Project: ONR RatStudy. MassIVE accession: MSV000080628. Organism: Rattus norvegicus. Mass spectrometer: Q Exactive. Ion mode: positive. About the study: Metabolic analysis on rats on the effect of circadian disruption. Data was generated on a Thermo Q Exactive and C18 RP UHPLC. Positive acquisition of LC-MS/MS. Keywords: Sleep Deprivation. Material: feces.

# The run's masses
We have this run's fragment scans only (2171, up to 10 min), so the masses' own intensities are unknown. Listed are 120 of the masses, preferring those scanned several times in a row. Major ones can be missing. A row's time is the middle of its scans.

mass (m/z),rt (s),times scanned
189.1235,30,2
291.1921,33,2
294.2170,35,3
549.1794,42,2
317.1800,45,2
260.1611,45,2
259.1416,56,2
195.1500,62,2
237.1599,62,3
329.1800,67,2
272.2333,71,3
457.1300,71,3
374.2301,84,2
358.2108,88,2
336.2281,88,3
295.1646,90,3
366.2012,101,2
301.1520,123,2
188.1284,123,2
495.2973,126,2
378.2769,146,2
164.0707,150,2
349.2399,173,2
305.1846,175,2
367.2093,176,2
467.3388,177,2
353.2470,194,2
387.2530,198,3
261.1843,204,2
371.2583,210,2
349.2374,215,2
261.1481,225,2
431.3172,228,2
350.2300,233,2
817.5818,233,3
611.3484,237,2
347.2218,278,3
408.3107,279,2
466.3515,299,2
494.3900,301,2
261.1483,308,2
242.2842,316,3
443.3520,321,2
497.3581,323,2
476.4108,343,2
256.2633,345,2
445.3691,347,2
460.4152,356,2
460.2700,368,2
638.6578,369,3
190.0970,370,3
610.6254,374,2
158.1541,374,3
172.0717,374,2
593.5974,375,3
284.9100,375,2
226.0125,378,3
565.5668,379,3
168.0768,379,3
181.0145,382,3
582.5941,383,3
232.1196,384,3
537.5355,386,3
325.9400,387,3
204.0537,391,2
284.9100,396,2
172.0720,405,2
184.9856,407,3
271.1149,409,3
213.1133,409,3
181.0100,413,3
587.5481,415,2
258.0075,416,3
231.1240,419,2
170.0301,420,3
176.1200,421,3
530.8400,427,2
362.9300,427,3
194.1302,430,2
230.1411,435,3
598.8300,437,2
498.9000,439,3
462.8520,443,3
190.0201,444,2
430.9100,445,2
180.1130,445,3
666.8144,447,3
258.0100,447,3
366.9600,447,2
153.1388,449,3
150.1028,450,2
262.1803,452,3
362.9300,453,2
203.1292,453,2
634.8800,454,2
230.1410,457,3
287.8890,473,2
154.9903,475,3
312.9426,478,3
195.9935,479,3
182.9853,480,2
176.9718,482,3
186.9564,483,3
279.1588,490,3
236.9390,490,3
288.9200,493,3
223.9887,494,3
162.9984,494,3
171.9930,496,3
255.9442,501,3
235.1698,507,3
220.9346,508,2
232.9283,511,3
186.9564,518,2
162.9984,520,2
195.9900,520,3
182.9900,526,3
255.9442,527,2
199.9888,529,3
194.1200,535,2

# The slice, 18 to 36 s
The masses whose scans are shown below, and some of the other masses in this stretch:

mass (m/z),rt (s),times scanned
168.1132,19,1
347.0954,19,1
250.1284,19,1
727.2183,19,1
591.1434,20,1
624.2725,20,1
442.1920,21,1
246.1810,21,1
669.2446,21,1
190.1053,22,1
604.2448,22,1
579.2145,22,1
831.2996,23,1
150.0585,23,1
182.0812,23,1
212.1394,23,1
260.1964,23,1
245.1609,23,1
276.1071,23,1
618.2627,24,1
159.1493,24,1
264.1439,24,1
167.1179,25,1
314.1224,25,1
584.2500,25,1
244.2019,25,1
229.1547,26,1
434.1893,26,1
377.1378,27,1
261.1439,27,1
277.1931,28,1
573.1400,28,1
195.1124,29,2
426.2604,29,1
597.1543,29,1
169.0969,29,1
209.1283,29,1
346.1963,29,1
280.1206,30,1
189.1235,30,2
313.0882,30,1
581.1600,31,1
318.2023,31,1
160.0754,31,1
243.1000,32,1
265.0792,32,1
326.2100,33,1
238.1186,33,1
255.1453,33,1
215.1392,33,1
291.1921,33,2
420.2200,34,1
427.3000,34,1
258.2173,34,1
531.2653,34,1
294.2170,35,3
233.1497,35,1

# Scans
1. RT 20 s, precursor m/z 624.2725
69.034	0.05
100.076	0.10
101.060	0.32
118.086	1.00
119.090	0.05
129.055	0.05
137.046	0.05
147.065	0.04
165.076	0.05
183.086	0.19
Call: Fragments with one fitting formula: 118.086 C5H12NO2+, 69.034 C4H5O+.

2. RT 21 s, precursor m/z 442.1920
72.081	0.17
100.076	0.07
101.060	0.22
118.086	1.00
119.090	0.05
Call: Ion formula probably C17H32NO12+. This ion alone may not settle the call. Estimated probability 0.71.
Fragment ions: 118.086 C5H12NO2+ | 101.060 C5H9O2+ | 100.076 C5H10NO+ | 72.081 C4H10N+

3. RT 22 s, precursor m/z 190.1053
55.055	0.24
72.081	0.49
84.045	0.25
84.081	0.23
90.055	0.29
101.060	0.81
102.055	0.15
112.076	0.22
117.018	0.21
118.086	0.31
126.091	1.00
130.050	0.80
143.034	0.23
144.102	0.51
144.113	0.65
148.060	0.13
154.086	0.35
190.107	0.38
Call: The ion is C8H16NO4+. Estimated probability 0.91. Likely class: Carboxylic acids and derivatives.
Fragment ions: 190.107 precursor | 154.086 C8H12NO2+ (loss of 2 H2O) | 148.060 C5H10NO4+ (loss of C3H6) | 144.102 C7H14NO2+ (loss of CH2O2) | 130.050 C5H8NO3+ (loss of C3H8O) | 126.091 C7H12NO+ (loss of CH2O2 + H2O) | 118.086 C5H12NO2+ (loss of C3H4O2) | 117.018 C4H5O4+ (loss of C4H11N) | 112.076 C6H10NO+ (loss of C2H6O3) | 102.055 C4H8NO2+ (loss of C4H8O2) | 101.060 C5H9O2+ (loss of C3H7NO2) | 90.055 C3H8NO2+ | 84.081 C5H10N+ | 84.045 C4H6NO+ | 72.081 C4H10N+ | 55.055 C4H7+

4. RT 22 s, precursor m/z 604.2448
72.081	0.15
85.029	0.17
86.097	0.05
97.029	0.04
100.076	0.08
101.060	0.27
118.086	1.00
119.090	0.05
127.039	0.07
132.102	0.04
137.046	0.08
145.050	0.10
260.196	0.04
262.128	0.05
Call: The ion is C23H42NO17+. Estimated probability 0.98.
Fragment ions: 262.128 C11H20NO6+ | 145.050 C6H9O4+ | 132.102 C6H14NO2+ | 127.039 C6H7O3+ | 118.086 C5H12NO2+ | 101.060 C5H9O2+ | 100.076 C5H10NO+ | 97.029 C5H5O2+ | 86.097 C5H12N+ | 85.029 C4H5O2+ | 72.081 C4H10N+

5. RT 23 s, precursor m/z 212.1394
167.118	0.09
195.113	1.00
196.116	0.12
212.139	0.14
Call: The ion is C10H18N3O2+. Estimated probability 0.98.
Fragment ions: 212.139 precursor | 195.113 C10H15N2O2+ (loss of NH3) | 167.118 C9H15N2O+ (loss of CH3NO)
Structure candidates for C10H17N3O2 [M+H]+, most likely first: NCCCC1NC(=O)C2CCCN2C1=O: 0.14 | not listed: 0.86

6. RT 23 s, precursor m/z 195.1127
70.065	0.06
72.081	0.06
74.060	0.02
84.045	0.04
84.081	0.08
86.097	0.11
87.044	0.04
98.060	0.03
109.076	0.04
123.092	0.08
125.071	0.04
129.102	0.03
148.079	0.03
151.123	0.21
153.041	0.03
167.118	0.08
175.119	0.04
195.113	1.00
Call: The ion is C10H15N2O2+. A better scan would help confirm this. Estimated probability 0.97.
Fragment ions: 195.113 precursor | 167.118 C9H15N2O+ (loss of CO) | 151.123 C9H15N2+ (loss of CO2) | 129.102 C6H13N2O+ (loss of C4H2O) | 125.071 C6H9N2O+ (loss of C4H6O) | 123.092 C7H11N2+ (loss of C3H4O2) | 109.076 C6H9N2+ (loss of C4H6O2) | 98.060 C5H8NO+ (loss of C5H7NO) | 87.044 C4H7O2+ | 86.097 C5H12N+ | 84.081 C5H10N+ | 84.045 C4H6NO+ | 74.060 C3H8NO+ | 72.081 C4H10N+ | 70.065 C4H8N+

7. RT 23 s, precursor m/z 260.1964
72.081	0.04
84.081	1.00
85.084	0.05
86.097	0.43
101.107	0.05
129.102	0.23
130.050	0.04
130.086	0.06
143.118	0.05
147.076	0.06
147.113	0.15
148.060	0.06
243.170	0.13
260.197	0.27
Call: [M+H]+ of C12H25N3O3: H-Lys-Leu-OH, CC(C)CC(NC(=O)C(N)CCCCN)C(=O)O, or an isomer much like it. Estimated probability 0.92. Likely class: Carboxylic acids and derivatives.
Fragment ions: 260.197 precursor | 243.170 C12H23N2O3+ (loss of NH3) | 147.113 C6H15N2O2+ | 147.076 C5H11N2O3+ | 143.118 C7H15N2O+ | 130.086 C6H12NO2+ | 130.050 C5H8NO3+ | 129.102 C6H13N2O+ | 101.107 C5H13N2+ | 86.097 C5H12N+ | 84.081 C5H10N+ | 72.081 C4H10N+
Structure candidates for C12H25N3O3 [M+H]+, most likely first: H-Lys-Leu-OH, CC(C)CC(NC(=O)C(N)CCCCN)C(=O)O: 0.47 | Lysyl-Isoleucine, CCC(C)C(NC(=O)C(N)CCCCN)C(=O)O: 0.04 | not listed: 0.49

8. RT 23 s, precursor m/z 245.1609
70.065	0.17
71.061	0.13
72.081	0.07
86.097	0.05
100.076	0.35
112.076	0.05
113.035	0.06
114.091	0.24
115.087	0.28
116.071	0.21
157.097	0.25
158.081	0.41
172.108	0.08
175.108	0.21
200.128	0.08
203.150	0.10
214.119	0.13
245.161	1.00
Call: Likely formula C10H20N4O3 ([M+H]+, ion C10H21N4O3+). Estimated probability 0.94. Likely class: Carboxylic acids and derivatives.
Fragment ions: 245.161 precursor | 214.119 C9H16N3O3+ (loss of CH5N) | 203.150 C8H19N4O2+ (loss of C2H2O) | 175.108 C7H15N2O3+ (loss of C3H6N2) | 172.108 C7H14N3O2+ (loss of C3H7NO) | 158.081 C7H12NO3+ (loss of C3H9N3) | 157.097 C7H13N2O2+ (loss of C3H8N2O) | 116.071 C5H10NO2+ | 115.087 C5H11N2O+ | 114.091 C6H12NO+ | 113.035 C4H5N2O2+ | 112.076 C6H10NO+ | 100.076 C5H10NO+ | 86.097 C5H12N+ | 72.081 C4H10N+ | 71.061 C3H7N2+ | 70.065 C4H8N+
Structure candidates for C10H20N4O3 [M+H]+, most likely first: CN=C(NC)NCCCC(NC(C)=O)C(=O)O (in silico): 0.21 | not listed: 0.79

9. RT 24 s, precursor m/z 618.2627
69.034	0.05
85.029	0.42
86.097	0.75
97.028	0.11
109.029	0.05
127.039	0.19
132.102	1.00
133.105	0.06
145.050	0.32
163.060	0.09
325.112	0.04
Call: The ion is C24H44NO17+. Estimated probability 0.97. Likely class: Organooxygen compounds.
Fragment ions: 325.112 C12H21O10+ | 163.060 C6H11O5+ | 145.050 C6H9O4+ | 132.102 C6H14NO2+ | 127.039 C6H7O3+ | 109.029 C6H5O2+ | 97.028 C5H5O2+ | 86.097 C5H12N+ | 85.029 C4H5O2+ | 69.034 C4H5O+

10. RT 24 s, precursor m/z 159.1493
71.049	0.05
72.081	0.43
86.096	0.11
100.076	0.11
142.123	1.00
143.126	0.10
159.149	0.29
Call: The ion is C8H19N2O+. Estimated probability 1.00. Likely class: Carboximidic acids and derivatives.
Fragment ions: 159.149 precursor | 142.123 C8H16NO+ (loss of NH3) | 100.076 C5H10NO+ (loss of C3H9N) | 86.096 C5H12N+ (loss of C3H7NO) | 72.081 C4H10N+ (loss of C4H9NO) | 71.049 C4H7O+ (loss of C4H12N2)

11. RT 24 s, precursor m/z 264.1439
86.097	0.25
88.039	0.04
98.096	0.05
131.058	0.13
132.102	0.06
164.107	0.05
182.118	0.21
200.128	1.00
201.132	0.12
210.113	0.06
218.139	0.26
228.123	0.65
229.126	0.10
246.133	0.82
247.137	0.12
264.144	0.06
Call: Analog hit: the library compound | CC(C)CC(NC(C=O)C(O)C(O)C(O)CO)C(=O)O | [M+H]+ | delta -30.0106 | -CH2O. (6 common, 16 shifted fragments) That gives C11H21NO6 ([M+H]+). The scaffold is a hypothesis.
Fragment ions: 264.144 precursor | 246.133 C11H20NO5+ (loss of H2O) | 228.123 C11H18NO4+ (loss of 2 H2O) | 218.139 C10H20NO4+ (loss of CH2O2) | 210.113 C11H16NO3+ (loss of 3 H2O) | 200.128 C10H18NO3+ (loss of CH2O2 + H2O) | 182.118 C10H16NO2+ | 164.107 C10H14NO+ | 132.102 C6H14NO2+ | 98.096 C6H12N+ | 88.039 C3H6NO2+ | 86.097 C5H12N+

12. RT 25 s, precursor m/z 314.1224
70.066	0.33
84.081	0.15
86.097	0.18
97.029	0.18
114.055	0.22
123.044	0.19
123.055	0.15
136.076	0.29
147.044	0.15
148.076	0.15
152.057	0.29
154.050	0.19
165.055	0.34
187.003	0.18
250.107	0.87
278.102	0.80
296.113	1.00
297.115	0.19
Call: Likely formula C14H19NO7 ([M+H]+, ion C14H20NO7+). Estimated probability 0.96. Likely class: Carboxylic acids and derivatives.
Fragment ions: 296.113 C14H18NO6+ (loss of H2O) | 278.102 C14H16NO5+ (loss of 2 H2O) | 250.107 C13H16NO4+ (loss of CH2O2 + H2O) | 165.055 C9H9O3+ | 154.050 C7H8NO3+ | 148.076 C9H10NO+ | 147.044 C9H7O2+ | 136.076 C8H10NO+ | 123.044 C7H7O2+ | 114.055 C5H8NO2+ | 97.029 C5H5O2+ | 86.097 C5H12N+ | 84.081 C5H10N+ | 70.066 C4H8N+
Structure candidates for C14H19NO7 [M+H]+, most likely first: O=C(O)C(Cc1ccc(O)cc1)NCC1(O)OCC(O)C1O (in silico): 0.13 | O=C(O)C(Cc1ccc(O)cc1)NCC(=O)C(O)C(O)CO (in silico): 0.06 | not listed: 0.81

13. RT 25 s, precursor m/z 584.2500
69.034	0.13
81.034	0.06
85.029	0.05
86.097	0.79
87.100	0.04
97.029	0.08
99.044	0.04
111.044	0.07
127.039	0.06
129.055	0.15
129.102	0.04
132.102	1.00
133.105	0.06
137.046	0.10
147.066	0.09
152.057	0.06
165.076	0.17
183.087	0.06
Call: Fragments with one fitting formula: 86.097 C5H12N+, 81.034 C5H5O+, 69.034 C4H5O+. Possible markers: 86.097 (leucine or isoleucine immonium).

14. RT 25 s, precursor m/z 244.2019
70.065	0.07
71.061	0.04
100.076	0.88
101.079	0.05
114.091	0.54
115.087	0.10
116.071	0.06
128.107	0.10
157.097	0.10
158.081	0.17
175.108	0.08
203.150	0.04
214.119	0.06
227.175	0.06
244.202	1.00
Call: The ion is C12H26N3O2+. Estimated probability 1.00. Likely class: Carboxylic acids and derivatives.
Fragment ions: 244.202 precursor | 227.175 C12H23N2O2+ (loss of NH3) | 157.097 C7H13N2O2+ (loss of C5H13N) | 128.107 C7H14NO+ | 116.071 C5H10NO2+ | 115.087 C5H11N2O+ | 114.091 C6H12NO+ | 100.076 C5H10NO+ | 71.061 C3H7N2+ | 70.065 C4H8N+

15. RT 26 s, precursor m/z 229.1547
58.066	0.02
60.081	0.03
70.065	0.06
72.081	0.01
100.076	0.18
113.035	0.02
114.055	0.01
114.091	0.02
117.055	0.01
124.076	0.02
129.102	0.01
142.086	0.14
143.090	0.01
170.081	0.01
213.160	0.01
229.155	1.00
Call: The ion is C11H21N2O3+. Estimated probability 1.00. Likely class: Carboxylic acids and derivatives.
Fragment ions: 229.155 precursor | 170.081 C8H12NO3+ (loss of C3H9N) | 142.086 C7H12NO2+ (loss of C4H9NO) | 129.102 C6H13N2O+ | 124.076 C7H10NO+ | 117.055 C5H9O3+ | 114.091 C6H12NO+ | 114.055 C5H8NO2+ | 113.035 C4H5N2O2+ | 100.076 C5H10NO+ | 72.081 C4H10N+ | 70.065 C4H8N+ | 60.081 C3H10N+ | 58.066 C3H8N+

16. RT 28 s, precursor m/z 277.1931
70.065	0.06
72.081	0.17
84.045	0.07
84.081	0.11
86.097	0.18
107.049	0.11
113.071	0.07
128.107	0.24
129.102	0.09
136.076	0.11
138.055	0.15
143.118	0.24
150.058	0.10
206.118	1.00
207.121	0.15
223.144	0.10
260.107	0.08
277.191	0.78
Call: Fragments with one fitting formula: 113.071 C5H9N2O+, 86.097 C5H12N+, 84.081 C5H10N+, 84.045 C4H6NO+, 72.081 C4H10N+, 70.065 C4H8N+. Possible markers: 86.097 (leucine or isoleucine immonium).

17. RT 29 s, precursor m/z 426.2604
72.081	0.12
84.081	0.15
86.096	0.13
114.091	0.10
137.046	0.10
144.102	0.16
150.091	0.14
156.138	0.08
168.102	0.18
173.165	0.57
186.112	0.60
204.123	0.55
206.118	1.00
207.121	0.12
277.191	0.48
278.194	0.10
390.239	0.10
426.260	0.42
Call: Tentative formulas, best first: C21H36N3O6+ 0.56. The first would be C21H35N3O6 as [M+H]+. Under C21H36N3O6+: peaks explained: 390.239 C21H32N3O4+, 277.191 C16H25N2O2+, 206.118 C12H16NO2+, 204.123 C9H18NO4+, 186.112 C9H16NO3+, 173.165 C9H21N2O+, 168.102 C9H14NO2+, 156.138 C9H18NO+, 150.091 C9H12NO+, 144.102 C7H14NO2+, 114.091 C6H12NO+, 86.096 C5H12N+, 84.081 C5H10N+, 72.081 C4H10N+.

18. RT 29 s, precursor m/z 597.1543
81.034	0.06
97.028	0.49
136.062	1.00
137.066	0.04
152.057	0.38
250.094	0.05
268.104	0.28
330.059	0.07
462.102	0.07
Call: [M+H]+ of C20H25N10O10P; a weak lead is Nc1ncnc2c1ncn2C1OC(COP(=O)(O)OC2C(CO)OC(n3cnc4c(N)ncnc43)C2O)C(O)C1O or something close to it. Estimated probability 0.52.
Fragment ions: 152.057 C5H6N5O+ | 136.062 C5H6N5+ | 97.028 C5H5O2+ | 81.034 C5H5O+
Structure candidates for C20H25N10O10P [M+H]+, most likely first: Nc1ncnc2c1ncn2C1OC(COP(=O)(O)OC2C(CO)OC(n3cnc4c(N)ncnc43)C2O)C(O)C1O: 0.32 | Nc1ncnc2c1ncn2C1OC(COP(=O)(O)OC2C(O)C(CO)OC2n2cnc3c(N)ncnc32)C(O)C1O: 0.10 | Nc1ncnc2c1ncn2C1OC(COP(=O)(O)OCC2OC(n3cnc4c(N)ncnc43)C(O)C2O)C(O)C1O: 0.04 | COC1OC(n2cnc3c(N)ncnc32)C(O)C1OP(=O)(O)OCC1OC(n2cnc3c(N)ncnc32)C(O)C1O: 0.04 | not listed: 0.50

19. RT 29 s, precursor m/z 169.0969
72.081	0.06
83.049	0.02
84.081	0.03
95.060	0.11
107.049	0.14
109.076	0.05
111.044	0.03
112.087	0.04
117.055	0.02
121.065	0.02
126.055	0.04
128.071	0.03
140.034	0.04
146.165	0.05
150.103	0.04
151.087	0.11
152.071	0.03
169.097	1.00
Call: The ion is C8H13N2O2+. Estimated probability 1.00.
Fragment ions: 169.097 precursor | 152.071 C8H10NO2+ (loss of NH3) | 151.087 C8H11N2O+ (loss of H2O) | 128.071 C6H10NO2+ (loss of C2H3N) | 126.055 C6H8NO2+ (loss of C2H5N) | 111.044 C6H7O2+ (loss of C2H6N2) | 109.076 C6H9N2+ (loss of C2H4O2) | 107.049 C7H7O+ (loss of CH6N2O) | 95.060 C5H7N2+ (loss of C3H6O2) | 84.081 C5H10N+ (loss of C3H3NO2) | 83.049 C5H7O+ (loss of C3H6N2O) | 72.081 C4H10N+ (loss of C4H3NO2)

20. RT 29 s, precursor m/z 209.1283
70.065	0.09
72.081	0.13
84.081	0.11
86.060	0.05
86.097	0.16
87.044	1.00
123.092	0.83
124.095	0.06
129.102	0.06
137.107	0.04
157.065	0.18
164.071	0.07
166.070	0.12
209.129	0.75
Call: Ion formula probably C11H17N2O2+. Estimated probability 0.90.
Fragment ions: 209.129 precursor | 164.071 C9H10NO2+ (loss of C2H7N) | 137.107 C8H13N2+ (loss of C3H4O2) | 129.102 C6H13N2O+ (loss of C5H4O) | 123.092 C7H11N2+ (loss of C4H6O2) | 87.044 C4H7O2+ | 86.097 C5H12N+ | 86.060 C4H8NO+ | 84.081 C5H10N+ | 72.081 C4H10N+ | 70.065 C4H8N+

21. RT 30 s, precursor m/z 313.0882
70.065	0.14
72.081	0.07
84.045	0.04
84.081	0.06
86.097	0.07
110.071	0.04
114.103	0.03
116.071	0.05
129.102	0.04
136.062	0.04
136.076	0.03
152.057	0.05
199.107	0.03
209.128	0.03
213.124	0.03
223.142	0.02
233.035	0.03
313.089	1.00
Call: Fragments with one fitting formula: 86.097 C5H12N+, 84.081 C5H10N+, 84.045 C4H6NO+, 72.081 C4H10N+, 70.065 C4H8N+. Possible markers: 86.097 (leucine or isoleucine immonium), 84.081 (lysine or pipecolate immonium), 84.045 (glutamate or glutamine fragment).

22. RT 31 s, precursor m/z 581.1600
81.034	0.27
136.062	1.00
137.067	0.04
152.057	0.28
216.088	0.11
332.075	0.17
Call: Likely formula C20H25N10O9P ([M+H]+, ion C20H26N10O9P+). Estimated probability 0.81. Likely class: Purine nucleotides.
Fragment ions: 152.057 C5H6N5O+ | 136.062 C5H6N5+ | 81.034 C5H5O+
Structure candidates for C20H25N10O9P [M+H]+, most likely first: Nc1nc2c(ncn2C2CC(O)C(COP(=O)(O)OC3CC(n4cnc5c(N)ncnc54)OC3CO)O2)c(=O)[nH]1: 0.25 | Nc1nc2c(ncn2C2CC(O)C(COP(=O)(O)OCC3OC(n4cnc5c(N)ncnc54)CC3O)O2)c(=O)[nH]1: 0.20 | Nc1nc2c(ncn2C2CC(OP(=O)(O)OCC3OC(n4cnc5c(N)ncnc54)CC3O)C(CO)O2)c(=O)[nH]1: 0.06 | Nc1nc2c(ncn2C2OC(CO)CC2OP(=O)(O)OCC2OC(n3cnc4c(N)ncnc43)CC2O)c(=O)[nH]1: 0.04 | not listed: 0.45

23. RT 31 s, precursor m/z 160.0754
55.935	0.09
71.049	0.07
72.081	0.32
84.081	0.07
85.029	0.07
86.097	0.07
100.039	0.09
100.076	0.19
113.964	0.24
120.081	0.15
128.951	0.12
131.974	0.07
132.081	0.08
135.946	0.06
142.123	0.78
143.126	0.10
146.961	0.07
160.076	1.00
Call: Ion formula probably C10H10NO+.

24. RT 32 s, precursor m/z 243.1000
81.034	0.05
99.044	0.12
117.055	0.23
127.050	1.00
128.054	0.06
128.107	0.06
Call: Fragments with one fitting formula: 117.055 C5H9O3+.

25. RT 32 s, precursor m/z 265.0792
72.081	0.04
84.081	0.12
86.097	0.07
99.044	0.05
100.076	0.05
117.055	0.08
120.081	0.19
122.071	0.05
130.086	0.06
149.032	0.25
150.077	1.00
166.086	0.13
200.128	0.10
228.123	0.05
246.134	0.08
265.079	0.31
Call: The ion is C10H14N2NaO5+.

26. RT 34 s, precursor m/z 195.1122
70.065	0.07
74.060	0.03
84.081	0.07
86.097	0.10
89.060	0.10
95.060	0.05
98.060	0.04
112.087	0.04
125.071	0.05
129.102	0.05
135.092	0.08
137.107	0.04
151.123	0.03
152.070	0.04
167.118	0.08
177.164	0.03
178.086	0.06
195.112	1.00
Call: Ion formula probably C10H15N2O2+. Estimated probability 0.79.
Fragment ions: 195.112 precursor | 178.086 C10H12NO2+ (loss of NH3) | 167.118 C9H15N2O+ (loss of CO) | 152.070 C8H10NO2+ (loss of C2H5N) | 151.123 C9H15N2+ (loss of CO2) | 137.107 C8H13N2+ (loss of C2H2O2) | 135.092 C8H11N2+ (loss of C2H4O2) | 129.102 C6H13N2O+ (loss of C4H2O) | 125.071 C6H9N2O+ (loss of C4H6O) | 98.060 C5H8NO+ (loss of C5H7NO) | 95.060 C5H7N2+ | 86.097 C5H12N+ | 84.081 C5H10N+ | 74.060 C3H8NO+ | 70.065 C4H8N+

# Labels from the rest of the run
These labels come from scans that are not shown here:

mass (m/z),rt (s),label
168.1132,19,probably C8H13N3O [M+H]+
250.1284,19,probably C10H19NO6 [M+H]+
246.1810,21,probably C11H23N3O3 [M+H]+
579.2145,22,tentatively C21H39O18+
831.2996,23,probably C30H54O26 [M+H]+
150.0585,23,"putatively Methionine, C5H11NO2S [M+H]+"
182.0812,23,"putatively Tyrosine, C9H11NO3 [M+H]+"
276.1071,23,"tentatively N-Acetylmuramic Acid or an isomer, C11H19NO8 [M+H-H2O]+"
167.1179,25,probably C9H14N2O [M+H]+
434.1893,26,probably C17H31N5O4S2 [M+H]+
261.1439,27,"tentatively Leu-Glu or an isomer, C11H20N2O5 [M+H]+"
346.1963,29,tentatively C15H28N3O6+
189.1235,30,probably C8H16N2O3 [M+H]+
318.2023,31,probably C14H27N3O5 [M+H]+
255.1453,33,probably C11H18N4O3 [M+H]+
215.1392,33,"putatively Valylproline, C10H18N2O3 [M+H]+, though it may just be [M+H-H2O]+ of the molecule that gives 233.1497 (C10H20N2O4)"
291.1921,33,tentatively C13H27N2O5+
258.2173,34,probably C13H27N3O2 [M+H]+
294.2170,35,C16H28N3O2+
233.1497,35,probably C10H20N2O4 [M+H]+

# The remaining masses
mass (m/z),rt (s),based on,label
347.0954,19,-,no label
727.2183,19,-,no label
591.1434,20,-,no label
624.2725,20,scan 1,no label
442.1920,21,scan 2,tentatively C17H32NO12+
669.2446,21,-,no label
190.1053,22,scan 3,C8H16NO4+
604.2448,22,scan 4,C23H42NO17+
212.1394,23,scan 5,C10H18N3O2+
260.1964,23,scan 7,"H-Lys-Leu-OH or an isomer, C12H25N3O3 [M+H]+"
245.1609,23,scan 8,probably C10H20N4O3 [M+H]+
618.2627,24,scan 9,C24H44NO17+
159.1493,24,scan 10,C8H19N2O+
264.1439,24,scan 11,probably C11H21NO6 [M+H]+
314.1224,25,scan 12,probably C14H19NO7 [M+H]+
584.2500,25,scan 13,no label
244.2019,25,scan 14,C12H26N3O2+
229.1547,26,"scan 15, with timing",probably [M+H-NH3]+ of the molecule that gives 246.1810 (C11H23N3O3)
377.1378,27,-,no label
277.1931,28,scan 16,no label
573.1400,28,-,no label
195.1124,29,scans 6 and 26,probably C10H15N2O2+
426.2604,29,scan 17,no label
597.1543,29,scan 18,"tentatively Nc1ncnc2c1ncn2C1OC(COP(=O)(O)OC2C(CO)OC(n3cnc4c(N)ncnc43)C2O)C(O)C1O or an isomer, C20H25N10O10P [M+H]+"
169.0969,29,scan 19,C8H13N2O2+
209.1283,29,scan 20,tentatively C11H17N2O2+
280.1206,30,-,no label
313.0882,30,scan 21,no label
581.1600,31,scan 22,probably C20H25N10O9P [M+H]+
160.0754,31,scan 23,tentatively C10H10NO+
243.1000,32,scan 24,no label
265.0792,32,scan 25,probably C10H14N2NaO5+
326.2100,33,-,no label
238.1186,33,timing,probably [M+H-NH3]+ of the molecule that gives 255.1453 (C11H18N4O3)
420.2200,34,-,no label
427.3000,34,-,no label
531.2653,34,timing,probably [2M+Na]+ of the molecule that gives 255.1453 (C11H18N4O3)

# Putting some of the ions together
- At 21 s, 2 masses probably come from one molecule, C11H23N3O3: 246.1810 [M+H]+ and 229.1547 [M+H-NH3]+.
- At 33 s, 3 masses probably come from one molecule, C11H18N4O3: 255.1453 [M+H]+, 531.2653 [2M+Na]+ and 238.1186 [M+H-NH3]+.